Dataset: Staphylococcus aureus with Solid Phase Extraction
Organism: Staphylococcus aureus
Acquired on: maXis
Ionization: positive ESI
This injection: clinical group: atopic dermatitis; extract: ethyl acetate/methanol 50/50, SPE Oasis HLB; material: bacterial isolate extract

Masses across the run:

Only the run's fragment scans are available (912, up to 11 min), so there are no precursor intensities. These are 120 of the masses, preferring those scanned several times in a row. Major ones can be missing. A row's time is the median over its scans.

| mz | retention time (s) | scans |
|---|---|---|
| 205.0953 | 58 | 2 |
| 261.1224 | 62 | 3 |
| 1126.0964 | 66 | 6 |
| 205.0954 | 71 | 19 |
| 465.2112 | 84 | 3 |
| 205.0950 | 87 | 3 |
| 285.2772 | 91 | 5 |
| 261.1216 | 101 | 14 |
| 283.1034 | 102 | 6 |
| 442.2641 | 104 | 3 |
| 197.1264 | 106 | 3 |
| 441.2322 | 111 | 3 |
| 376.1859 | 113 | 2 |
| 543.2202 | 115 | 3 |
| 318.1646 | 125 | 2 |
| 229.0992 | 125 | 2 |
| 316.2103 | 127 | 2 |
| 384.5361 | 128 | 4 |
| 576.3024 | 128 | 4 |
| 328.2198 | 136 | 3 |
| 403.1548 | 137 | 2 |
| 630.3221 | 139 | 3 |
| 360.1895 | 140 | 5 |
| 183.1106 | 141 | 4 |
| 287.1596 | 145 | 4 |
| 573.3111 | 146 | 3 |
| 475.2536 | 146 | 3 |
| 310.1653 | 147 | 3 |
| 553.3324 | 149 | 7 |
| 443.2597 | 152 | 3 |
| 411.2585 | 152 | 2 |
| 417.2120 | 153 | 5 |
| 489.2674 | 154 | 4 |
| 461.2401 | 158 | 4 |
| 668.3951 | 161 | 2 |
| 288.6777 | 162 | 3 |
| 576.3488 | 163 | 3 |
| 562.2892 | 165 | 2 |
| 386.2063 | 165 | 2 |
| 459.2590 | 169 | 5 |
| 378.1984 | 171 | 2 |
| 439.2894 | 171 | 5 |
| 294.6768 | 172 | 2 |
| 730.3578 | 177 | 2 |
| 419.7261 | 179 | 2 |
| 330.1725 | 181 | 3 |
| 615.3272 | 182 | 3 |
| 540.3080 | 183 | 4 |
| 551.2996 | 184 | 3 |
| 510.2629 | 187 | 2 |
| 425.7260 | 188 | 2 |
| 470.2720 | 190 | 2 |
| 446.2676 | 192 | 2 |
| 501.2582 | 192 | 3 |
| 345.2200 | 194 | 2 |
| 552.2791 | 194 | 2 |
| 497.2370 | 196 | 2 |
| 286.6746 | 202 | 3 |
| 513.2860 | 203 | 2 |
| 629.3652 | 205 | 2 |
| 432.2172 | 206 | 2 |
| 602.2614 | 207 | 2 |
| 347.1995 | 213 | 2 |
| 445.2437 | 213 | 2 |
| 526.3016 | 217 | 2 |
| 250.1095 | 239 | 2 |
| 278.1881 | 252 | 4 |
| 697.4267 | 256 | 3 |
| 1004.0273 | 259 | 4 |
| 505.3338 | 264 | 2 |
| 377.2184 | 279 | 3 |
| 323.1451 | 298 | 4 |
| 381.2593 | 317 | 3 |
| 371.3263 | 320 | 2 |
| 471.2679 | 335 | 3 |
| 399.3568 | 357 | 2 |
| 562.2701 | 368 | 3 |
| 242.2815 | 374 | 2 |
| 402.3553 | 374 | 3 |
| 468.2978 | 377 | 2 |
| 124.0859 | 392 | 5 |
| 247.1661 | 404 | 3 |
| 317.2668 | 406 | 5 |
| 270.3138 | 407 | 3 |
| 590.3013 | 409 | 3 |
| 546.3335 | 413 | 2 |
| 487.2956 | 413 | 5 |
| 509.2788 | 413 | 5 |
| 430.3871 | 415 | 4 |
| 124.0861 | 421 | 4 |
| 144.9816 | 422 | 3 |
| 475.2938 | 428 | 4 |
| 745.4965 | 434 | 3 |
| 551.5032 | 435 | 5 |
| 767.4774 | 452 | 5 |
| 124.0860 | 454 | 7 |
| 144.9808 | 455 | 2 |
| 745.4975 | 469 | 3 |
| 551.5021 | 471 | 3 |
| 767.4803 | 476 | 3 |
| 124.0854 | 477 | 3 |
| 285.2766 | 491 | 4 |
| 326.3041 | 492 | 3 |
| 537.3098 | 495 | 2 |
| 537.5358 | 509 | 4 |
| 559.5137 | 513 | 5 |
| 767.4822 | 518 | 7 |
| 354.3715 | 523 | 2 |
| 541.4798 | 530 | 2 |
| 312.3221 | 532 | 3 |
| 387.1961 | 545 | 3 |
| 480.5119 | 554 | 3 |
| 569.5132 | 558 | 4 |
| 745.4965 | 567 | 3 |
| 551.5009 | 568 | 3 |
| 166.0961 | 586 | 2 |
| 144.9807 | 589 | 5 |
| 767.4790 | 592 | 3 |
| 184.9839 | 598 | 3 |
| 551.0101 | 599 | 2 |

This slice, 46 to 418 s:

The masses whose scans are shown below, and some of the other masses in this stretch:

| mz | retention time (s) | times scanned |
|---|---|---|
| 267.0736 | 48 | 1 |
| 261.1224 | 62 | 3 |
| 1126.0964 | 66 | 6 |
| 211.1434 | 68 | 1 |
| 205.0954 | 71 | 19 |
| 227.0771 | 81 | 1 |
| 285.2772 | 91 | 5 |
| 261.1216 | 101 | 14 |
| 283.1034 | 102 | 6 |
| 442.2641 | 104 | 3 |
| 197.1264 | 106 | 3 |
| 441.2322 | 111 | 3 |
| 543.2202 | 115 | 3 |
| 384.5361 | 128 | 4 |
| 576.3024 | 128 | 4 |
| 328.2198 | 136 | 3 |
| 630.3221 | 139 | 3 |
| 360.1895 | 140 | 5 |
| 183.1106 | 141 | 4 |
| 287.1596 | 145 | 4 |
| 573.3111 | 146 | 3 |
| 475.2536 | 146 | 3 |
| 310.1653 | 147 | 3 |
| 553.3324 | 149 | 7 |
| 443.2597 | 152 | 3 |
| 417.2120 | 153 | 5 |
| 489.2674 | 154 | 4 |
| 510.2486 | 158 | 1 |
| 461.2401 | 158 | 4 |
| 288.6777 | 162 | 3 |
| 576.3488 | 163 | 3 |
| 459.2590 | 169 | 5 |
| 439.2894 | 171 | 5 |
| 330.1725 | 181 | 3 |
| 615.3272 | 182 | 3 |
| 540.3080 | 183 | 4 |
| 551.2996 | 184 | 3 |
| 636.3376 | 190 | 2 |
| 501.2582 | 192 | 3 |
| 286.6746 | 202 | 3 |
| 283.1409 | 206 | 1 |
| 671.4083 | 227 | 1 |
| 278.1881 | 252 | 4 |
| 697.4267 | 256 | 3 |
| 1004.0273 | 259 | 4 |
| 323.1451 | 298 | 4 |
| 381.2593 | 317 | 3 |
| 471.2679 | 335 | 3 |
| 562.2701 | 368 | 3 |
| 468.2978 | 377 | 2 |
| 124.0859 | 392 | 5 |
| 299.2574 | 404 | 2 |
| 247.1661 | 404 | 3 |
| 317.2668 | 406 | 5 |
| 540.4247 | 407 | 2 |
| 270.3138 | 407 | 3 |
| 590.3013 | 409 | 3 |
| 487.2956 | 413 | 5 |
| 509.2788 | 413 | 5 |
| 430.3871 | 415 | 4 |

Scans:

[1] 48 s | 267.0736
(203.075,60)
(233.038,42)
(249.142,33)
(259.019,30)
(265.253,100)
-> Tentative composition C10H16N2NaO3S+. Another ion of the same compound would help confirm this.

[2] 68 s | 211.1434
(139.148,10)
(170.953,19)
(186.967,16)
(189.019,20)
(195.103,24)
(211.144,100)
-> Tentative composition C11H19N2O2+.

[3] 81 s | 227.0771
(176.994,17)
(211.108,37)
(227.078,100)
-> Ion formula C11H12N2NaO2+; adduct and structure open. Another ion of the same compound would help confirm this.

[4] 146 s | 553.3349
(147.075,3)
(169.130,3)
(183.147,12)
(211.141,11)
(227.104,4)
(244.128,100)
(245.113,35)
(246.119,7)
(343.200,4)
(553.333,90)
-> Ion C26H45N6O7+, likely [M+H]+ of C26H44N6O7; structure open.
Chance of each structure for C26H44N6O7 [M+H]+:
CC(C)CC(N)C(=O)N1CCCC1C(=O)NC(C(=O)N1CCCC1C(=O)NC(CCC(N)=O)C(=O)O)C(C)C, p=0.49
CCC(C)C(N)C(=O)N1CCCC1C(=O)NC(C(=O)N1CCCC1C(=O)NC(CCC(N)=O)C(=O)O)C(C)C (in silico), p=0.04
other, p=0.47

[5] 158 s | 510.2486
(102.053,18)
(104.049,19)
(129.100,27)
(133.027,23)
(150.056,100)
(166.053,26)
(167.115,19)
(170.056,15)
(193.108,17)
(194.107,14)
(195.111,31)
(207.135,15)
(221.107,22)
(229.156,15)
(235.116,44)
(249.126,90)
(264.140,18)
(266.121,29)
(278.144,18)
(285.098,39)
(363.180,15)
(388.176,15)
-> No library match. Formula: undetermined. Low-mass fragments fit 102.053 C4H8NO2+.

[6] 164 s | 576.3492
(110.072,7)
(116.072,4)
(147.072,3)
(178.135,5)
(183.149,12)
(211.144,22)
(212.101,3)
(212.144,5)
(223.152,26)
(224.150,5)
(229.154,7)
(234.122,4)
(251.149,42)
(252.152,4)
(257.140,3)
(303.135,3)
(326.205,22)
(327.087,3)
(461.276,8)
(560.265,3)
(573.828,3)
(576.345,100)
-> Ion C28H46N7O6+, likely [M+H]+ of C28H45N7O6; structure open.

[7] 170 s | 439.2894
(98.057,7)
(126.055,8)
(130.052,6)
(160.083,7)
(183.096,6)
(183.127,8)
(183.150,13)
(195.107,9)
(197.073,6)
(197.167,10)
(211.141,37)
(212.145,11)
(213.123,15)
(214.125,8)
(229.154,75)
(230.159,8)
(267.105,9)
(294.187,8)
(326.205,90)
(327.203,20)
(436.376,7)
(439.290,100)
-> Fragments: 326.205 C16H28N3O4+, 229.154 C11H21N2O3+, 213.123 C10H17N2O3+, 211.141 C6H19N4O4+. Ion C22H39N4O5+, likely [M+H]+ of C22H38N4O5; structure open.
Chance of each structure for C22H38N4O5 [M+H]+:
CC(C)CC(N)C(=O)N1CCCC1C(=O)N1CCCC1C(=O)NC(CC(C)C)C(=O)O, p=0.09
CCC(C)C(N)C(=O)N1CCCC1C(=O)N1CCCC1C(=O)NC(CC(C)C)C(=O)O (in silico), p=0.07
CCC(C)C(NC(=O)C1CCCN1C(=O)C1CCCN1C(=O)C(N)CC(C)C)C(=O)O (in silico), p=0.04
CCC(C)C(N)C(=O)N1CCCC1C(=O)N1CCCC1C(=O)NC(C(=O)O)C(C)CC (in silico), p=0.04
other, p=0.76

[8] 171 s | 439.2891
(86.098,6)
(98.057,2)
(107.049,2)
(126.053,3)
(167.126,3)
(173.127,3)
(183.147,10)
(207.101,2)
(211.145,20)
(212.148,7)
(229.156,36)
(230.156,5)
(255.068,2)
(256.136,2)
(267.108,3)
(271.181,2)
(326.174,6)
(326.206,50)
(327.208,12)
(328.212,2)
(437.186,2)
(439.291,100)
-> Fragments: 326.206 C16H28N3O4+, 211.145 C11H19N2O2+, 183.147 C10H19N2O+. Ion C22H39N4O5+, likely [M+H]+ of C22H38N4O5; structure open. Likely class: Polypeptides.
Chance of each structure for C22H38N4O5 [M+H]+:
CC(C)CC(N)C(=O)N1CCCC1C(=O)N1CCCC1C(=O)NC(CC(C)C)C(=O)O, p=0.09
CCC(C)C(N)C(=O)N1CCCC1C(=O)N1CCCC1C(=O)NC(CC(C)C)C(=O)O (in silico), p=0.07
CCC(C)C(NC(=O)C1CCCN1C(=O)C1CCCN1C(=O)C(N)CC(C)C)C(=O)O (in silico), p=0.04
CCC(C)C(N)C(=O)N1CCCC1C(=O)N1CCCC1C(=O)NC(C(=O)O)C(C)CC (in silico), p=0.04
other, p=0.76

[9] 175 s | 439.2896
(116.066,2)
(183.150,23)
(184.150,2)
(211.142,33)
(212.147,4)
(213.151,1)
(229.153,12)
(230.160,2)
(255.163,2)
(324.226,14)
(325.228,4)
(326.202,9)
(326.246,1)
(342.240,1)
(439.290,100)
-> Ion C22H39N4O5+, likely [M+H]+ of C22H38N4O5; structure open. Likely class: Polypeptides.
Chance of each structure for C22H38N4O5 [M+H]+:
CC(C)CC(N)C(=O)N1CCCC1C(=O)NC(CC(C)C)C(=O)N1CCCC1C(=O)O (in silico), p=0.07
CCC(C)C(N)C(=O)N1CCCC1C(=O)NC(CC(C)C)C(=O)N1CCCC1C(=O)O (in silico), p=0.04
CCC(C)C(NC(=O)C1CCCN1C(=O)C(N)CC(C)C)C(=O)N1CCCC1C(=O)O (in silico), p=0.03
other, p=0.86

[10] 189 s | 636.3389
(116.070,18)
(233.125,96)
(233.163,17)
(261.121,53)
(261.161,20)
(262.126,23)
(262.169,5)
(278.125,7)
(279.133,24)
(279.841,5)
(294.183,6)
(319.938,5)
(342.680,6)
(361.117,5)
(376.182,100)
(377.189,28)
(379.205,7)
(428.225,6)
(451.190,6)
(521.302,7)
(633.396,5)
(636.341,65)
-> Assigned ions: 279.133 C14H19N2O4+, 261.121 C14H17N2O3+, 233.125 C8H17N4O4+, 116.070 C5H10NO2+. Ion C34H46N5O7+, likely [M+H]+ of C34H45N5O7; structure open.
Chance of each structure for C34H45N5O7 [M+H]+:
CCC(C)C(NC(=O)C(N)Cc1ccccc1)C(=O)N1CCCC1C(=O)NC(Cc1ccc(O)cc1)C(=O)N1CCCC1C(=O)O (in silico), p=0.12
CC(C)CC(NC(=O)C(N)Cc1ccccc1)C(=O)N1CCCC1C(=O)NC(Cc1ccc(O)cc1)C(=O)N1CCCC1C(=O)O (in silico), p=0.03
other, p=0.85

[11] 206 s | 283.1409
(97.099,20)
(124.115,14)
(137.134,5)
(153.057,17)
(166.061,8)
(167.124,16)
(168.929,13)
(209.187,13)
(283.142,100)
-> Tentative composition C15H20N2NaO2+. Another ion of the same compound would help confirm this.

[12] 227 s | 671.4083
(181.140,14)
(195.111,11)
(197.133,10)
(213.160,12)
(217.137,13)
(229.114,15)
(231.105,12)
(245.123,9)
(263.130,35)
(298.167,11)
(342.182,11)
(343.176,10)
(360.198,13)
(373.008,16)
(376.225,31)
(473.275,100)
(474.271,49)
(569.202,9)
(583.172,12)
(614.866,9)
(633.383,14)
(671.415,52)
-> Ion C35H55N6O7+, likely [M+H]+ of C35H54N6O7; structure open. This scan alone may not settle the call.
Chance of each structure for C35H54N6O7 [M+H]+:
CC(C)CC(NC(=O)C(Cc1ccccc1)NC(=O)C1CCCN1C(=O)C1CCCN1C(=O)C(NC(=O)C(N)C(C)C)C(C)C)C(=O)O, p=0.46
CCC(C)C(NC(=O)C(Cc1ccccc1)NC(=O)C1CCCN1C(=O)C1CCCN1C(=O)C(NC(=O)C(N)C(C)C)C(C)C)C(=O)O (in silico), p=0.04
other, p=0.50

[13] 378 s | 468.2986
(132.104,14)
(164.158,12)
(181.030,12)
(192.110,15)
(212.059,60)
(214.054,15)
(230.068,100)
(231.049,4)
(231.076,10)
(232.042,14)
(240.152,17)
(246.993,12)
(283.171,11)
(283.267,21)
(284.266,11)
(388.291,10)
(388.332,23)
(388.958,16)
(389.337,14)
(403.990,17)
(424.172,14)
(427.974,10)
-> Ion C22H46NO7S+, likely [M+H]+ of C22H45NO7S; structure open. This scan alone may not settle the call.
Chance of each structure for C22H45NO7S [M+H]+:
CCCCCCCCCCCCCCCC(=O)OCCN(CCO)CCOS(=O)(=O)O (in silico), p=0.18
other, p=0.82

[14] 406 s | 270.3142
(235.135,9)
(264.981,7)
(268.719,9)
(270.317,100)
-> Tentative composition C18H40N+.

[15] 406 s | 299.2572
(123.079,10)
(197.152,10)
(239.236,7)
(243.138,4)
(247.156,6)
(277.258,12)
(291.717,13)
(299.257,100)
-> Peaks explained: 239.236 C16H31O+, 197.152 C12H21O2+, 123.079 C8H11O+. Tentative composition C18H35O3+.

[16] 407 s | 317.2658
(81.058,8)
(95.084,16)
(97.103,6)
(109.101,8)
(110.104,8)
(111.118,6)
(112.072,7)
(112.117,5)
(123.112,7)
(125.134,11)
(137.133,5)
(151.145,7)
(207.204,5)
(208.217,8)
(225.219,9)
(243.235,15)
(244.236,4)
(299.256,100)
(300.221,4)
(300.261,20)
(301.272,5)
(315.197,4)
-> Probably MG 15:0, C18H36O4, as [M+H]+. This scan alone may not settle the call.

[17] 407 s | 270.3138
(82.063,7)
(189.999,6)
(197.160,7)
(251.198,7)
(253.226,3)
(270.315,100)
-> Tentative composition C18H40N+.

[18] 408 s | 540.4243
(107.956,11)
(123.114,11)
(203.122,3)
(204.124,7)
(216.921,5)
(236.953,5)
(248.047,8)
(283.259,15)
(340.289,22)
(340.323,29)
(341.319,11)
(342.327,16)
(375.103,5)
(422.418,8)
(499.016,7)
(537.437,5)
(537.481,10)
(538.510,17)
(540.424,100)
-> Tentative composition C31H58NO6+.

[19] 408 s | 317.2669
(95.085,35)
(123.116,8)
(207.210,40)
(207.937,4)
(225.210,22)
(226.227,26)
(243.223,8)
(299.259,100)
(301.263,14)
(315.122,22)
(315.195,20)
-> Assigned ions: 299.259 C18H35O3+, 207.210 C15H27+, 123.116 C9H15+, 95.085 C7H11+. Probably MG 15:0, C18H36O4, as [M+H]+.

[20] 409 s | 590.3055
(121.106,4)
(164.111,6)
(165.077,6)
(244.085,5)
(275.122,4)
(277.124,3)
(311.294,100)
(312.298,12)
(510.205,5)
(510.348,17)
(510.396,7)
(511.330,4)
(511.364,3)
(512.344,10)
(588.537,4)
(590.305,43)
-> Peaks explained: 512.344 C24H50NO10+, 510.348 C25H52NO7S+, 311.294 C20H39O2+, 164.111 C7H18NOS+. Tentative composition C25H52NO10S2+.
Chance of each structure for C25H52NO10S2 [M]+:
CCCCCCCCCCCCCCCCCC(=O)OCC[N+](C)(CCOS(=O)(=O)O)CCOS(=O)(=O)O (in silico), p=0.16
other, p=0.84

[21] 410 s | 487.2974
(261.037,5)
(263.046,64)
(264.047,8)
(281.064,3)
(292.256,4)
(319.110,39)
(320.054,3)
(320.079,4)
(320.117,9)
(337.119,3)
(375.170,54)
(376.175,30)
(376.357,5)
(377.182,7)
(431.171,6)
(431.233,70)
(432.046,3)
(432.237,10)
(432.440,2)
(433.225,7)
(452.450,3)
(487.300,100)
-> Fragment formulas: 431.233 C25H36O4P+, 375.170 C21H28O4P+. Tentatively CC(C)(C)c1cc2c(c(C(C)(C)C)c1)OP(=O)(O)Oc1c(cc(C(C)(C)C)cc1C(C)(C)C)C2 (C29H43O4P, [M+H]+).
Chance of each structure for C29H43O4P [M+H]+:
CC(C)(C)c1cc2c(c(C(C)(C)C)c1)OP(=O)(O)Oc1c(cc(C(C)(C)C)cc1C(C)(C)C)C2, p=0.55
COP1(=O)Oc2c(cc(C(C)(C)C)cc2C(C)(C)C)-c2cc(C(C)(C)C)cc(C(C)(C)C)c2O1, p=0.03
CC(C)(C)c1cc(C(C)(C)C)c2cc1Cc1cc(c(C(C)(C)C)cc1C(C)(C)C)OP(=O)(O)O2, p=0.03
other, p=0.39

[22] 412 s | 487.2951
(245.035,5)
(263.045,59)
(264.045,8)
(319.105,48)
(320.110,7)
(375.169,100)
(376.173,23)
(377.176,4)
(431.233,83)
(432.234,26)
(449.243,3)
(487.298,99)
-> Fragment formulas: 431.233 C25H36O4P+, 375.169 C21H28O4P+, 263.045 C13H12O4P+. Tentatively CC(C)(C)c1cc2c(c(C(C)(C)C)c1)OP(=O)(O)Oc1c(cc(C(C)(C)C)cc1C(C)(C)C)C2 (C29H43O4P, [M+H]+). Likely class: Organic phosphoric acids and derivatives.
Chance of each structure for C29H43O4P [M+H]+:
CC(C)(C)c1cc2c(c(C(C)(C)C)c1)OP(=O)(O)Oc1c(cc(C(C)(C)C)cc1C(C)(C)C)C2, p=0.56
COP1(=O)Oc2c(cc(C(C)(C)C)cc2C(C)(C)C)-c2cc(C(C)(C)C)cc(C(C)(C)C)c2O1, p=0.03
CC(C)(C)c1cc(C(C)(C)C)c2cc1Cc1cc(c(C(C)(C)C)cc1C(C)(C)C)OP(=O)(O)O2, p=0.03
other, p=0.38

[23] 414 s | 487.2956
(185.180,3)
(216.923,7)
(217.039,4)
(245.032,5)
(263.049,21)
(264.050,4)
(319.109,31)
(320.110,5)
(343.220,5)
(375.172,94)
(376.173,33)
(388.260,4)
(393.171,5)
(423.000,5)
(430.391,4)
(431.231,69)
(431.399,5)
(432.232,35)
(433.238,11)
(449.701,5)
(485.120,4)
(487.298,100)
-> Assigned product ions: 431.231 C25H36O4P+, 375.172 C21H28O4P+, 319.109 C17H20O4P+, 245.032 C13H10O3P+. Tentatively CC(C)(C)c1cc2c(c(C(C)(C)C)c1)OP(=O)(O)Oc1c(cc(C(C)(C)C)cc1C(C)(C)C)C2 (C29H43O4P, [M+H]+).
Chance of each structure for C29H43O4P [M+H]+:
CC(C)(C)c1cc2c(c(C(C)(C)C)c1)OP(=O)(O)Oc1c(cc(C(C)(C)C)cc1C(C)(C)C)C2, p=0.55
COP1(=O)Oc2c(cc(C(C)(C)C)cc2C(C)(C)C)-c2cc(C(C)(C)C)cc(C(C)(C)C)c2O1, p=0.03
CC(C)(C)c1cc(C(C)(C)C)c2cc1Cc1cc(c(C(C)(C)C)cc1C(C)(C)C)OP(=O)(O)O2, p=0.03
other, p=0.39

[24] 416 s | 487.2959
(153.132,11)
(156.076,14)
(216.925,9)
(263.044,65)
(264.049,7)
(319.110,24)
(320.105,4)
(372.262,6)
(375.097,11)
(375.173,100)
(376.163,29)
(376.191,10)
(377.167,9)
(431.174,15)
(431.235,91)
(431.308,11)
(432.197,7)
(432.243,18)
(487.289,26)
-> Fragment formulas: 431.235 C25H36O4P+, 375.173 C21H28O4P+, 319.110 C17H20O4P+, 263.044 C13H12O4P+. Tentatively CC(C)(C)c1cc2c(c(C(C)(C)C)c1)OP(=O)(O)Oc1c(cc(C(C)(C)C)cc1C(C)(C)C)C2 (C29H43O4P, [M+H]+).
Chance of each structure for C29H43O4P [M+H]+:
CC(C)(C)c1cc2c(c(C(C)(C)C)c1)OP(=O)(O)Oc1c(cc(C(C)(C)C)cc1C(C)(C)C)C2, p=0.53
COP1(=O)Oc2c(cc(C(C)(C)C)cc2C(C)(C)C)-c2cc(C(C)(C)C)cc(C(C)(C)C)c2O1, p=0.03
CC(C)(C)c1cc(C(C)(C)C)c2cc1Cc1cc(c(C(C)(C)C)cc1C(C)(C)C)OP(=O)(O)O2, p=0.03
other, p=0.41

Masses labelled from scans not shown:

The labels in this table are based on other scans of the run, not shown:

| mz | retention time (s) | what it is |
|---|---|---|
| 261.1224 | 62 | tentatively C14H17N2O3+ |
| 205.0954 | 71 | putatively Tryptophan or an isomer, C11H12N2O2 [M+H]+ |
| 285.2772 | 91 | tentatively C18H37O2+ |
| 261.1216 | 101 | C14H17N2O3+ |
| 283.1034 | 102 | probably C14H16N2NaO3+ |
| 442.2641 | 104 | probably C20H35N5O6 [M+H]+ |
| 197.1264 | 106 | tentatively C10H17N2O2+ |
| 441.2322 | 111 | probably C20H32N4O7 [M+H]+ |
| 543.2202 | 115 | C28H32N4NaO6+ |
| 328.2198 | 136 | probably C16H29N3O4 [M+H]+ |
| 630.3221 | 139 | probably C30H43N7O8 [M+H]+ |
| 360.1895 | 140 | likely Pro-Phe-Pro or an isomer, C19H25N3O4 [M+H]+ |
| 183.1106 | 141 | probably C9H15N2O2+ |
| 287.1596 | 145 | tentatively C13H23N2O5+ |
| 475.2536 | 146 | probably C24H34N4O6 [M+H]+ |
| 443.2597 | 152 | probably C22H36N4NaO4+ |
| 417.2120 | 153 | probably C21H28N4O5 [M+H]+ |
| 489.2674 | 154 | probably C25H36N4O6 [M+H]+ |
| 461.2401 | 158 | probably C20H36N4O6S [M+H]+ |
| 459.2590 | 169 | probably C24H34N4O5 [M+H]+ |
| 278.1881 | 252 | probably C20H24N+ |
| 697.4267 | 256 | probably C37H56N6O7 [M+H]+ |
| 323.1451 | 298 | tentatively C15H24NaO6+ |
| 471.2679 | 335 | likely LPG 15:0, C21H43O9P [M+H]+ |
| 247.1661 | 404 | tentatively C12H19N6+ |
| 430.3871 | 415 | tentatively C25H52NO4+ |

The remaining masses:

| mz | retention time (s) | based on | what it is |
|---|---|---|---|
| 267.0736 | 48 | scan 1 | tentatively C10H16N2NaO3S+ |
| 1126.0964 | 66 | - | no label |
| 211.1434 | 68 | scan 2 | tentatively C11H19N2O2+ |
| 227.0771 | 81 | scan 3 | probably C11H12N2NaO2+ |
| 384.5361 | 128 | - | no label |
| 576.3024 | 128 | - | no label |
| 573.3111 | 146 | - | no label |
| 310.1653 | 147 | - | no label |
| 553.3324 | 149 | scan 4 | probably C26H44N6O7 [M+H]+ |
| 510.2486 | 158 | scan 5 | no label |
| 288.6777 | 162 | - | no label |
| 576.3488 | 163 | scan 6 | probably C28H45N7O6 [M+H]+ |
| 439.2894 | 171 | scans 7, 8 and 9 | probably C22H38N4O5 [M+H]+ |
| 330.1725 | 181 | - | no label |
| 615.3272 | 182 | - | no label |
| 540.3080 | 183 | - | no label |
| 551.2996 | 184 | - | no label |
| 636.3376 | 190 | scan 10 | probably C34H45N5O7 [M+H]+ |
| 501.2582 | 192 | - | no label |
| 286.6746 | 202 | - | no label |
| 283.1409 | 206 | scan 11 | tentatively C15H20N2NaO2+ |
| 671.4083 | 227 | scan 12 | probably C35H54N6O7 [M+H]+ |
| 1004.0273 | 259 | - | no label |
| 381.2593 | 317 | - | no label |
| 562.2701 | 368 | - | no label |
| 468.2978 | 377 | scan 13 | probably C22H45NO7S [M+H]+ |
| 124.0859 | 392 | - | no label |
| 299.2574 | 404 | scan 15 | tentatively C18H35O3+ |
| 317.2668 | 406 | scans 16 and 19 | likely MG 15:0, C18H36O4 [M+H]+ |
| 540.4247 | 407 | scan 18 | tentatively C31H58NO6+ |
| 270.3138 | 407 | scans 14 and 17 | tentatively C18H40N+ |
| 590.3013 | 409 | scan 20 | tentatively C25H52NO10S2+ |
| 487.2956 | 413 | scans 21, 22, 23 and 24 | tentatively CC(C)(C)c1cc2c(c(C(C)(C)C)c1)OP(=O)(O)Oc1c(cc(C(C)(C)C)cc1C(C)(C)C)C2, C29H43O4P [M+H]+, usually a lab contaminant |
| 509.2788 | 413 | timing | probably [M+Na]+ of the molecule that gives 487.2956 (C29H43O4P), usually a lab contaminant |

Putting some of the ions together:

- At 413 s, 2 masses probably come from one molecule, tentatively CC(C)(C)c1cc2c(c(C(C)(C)C)c1)OP(=O)(O)Oc1c(cc(C(C)(C)C)cc1C(C)(C)C)C2 (C29H43O4P), usually a lab contaminant: 487.2956 [M+H]+ and 509.2788 [M+Na]+.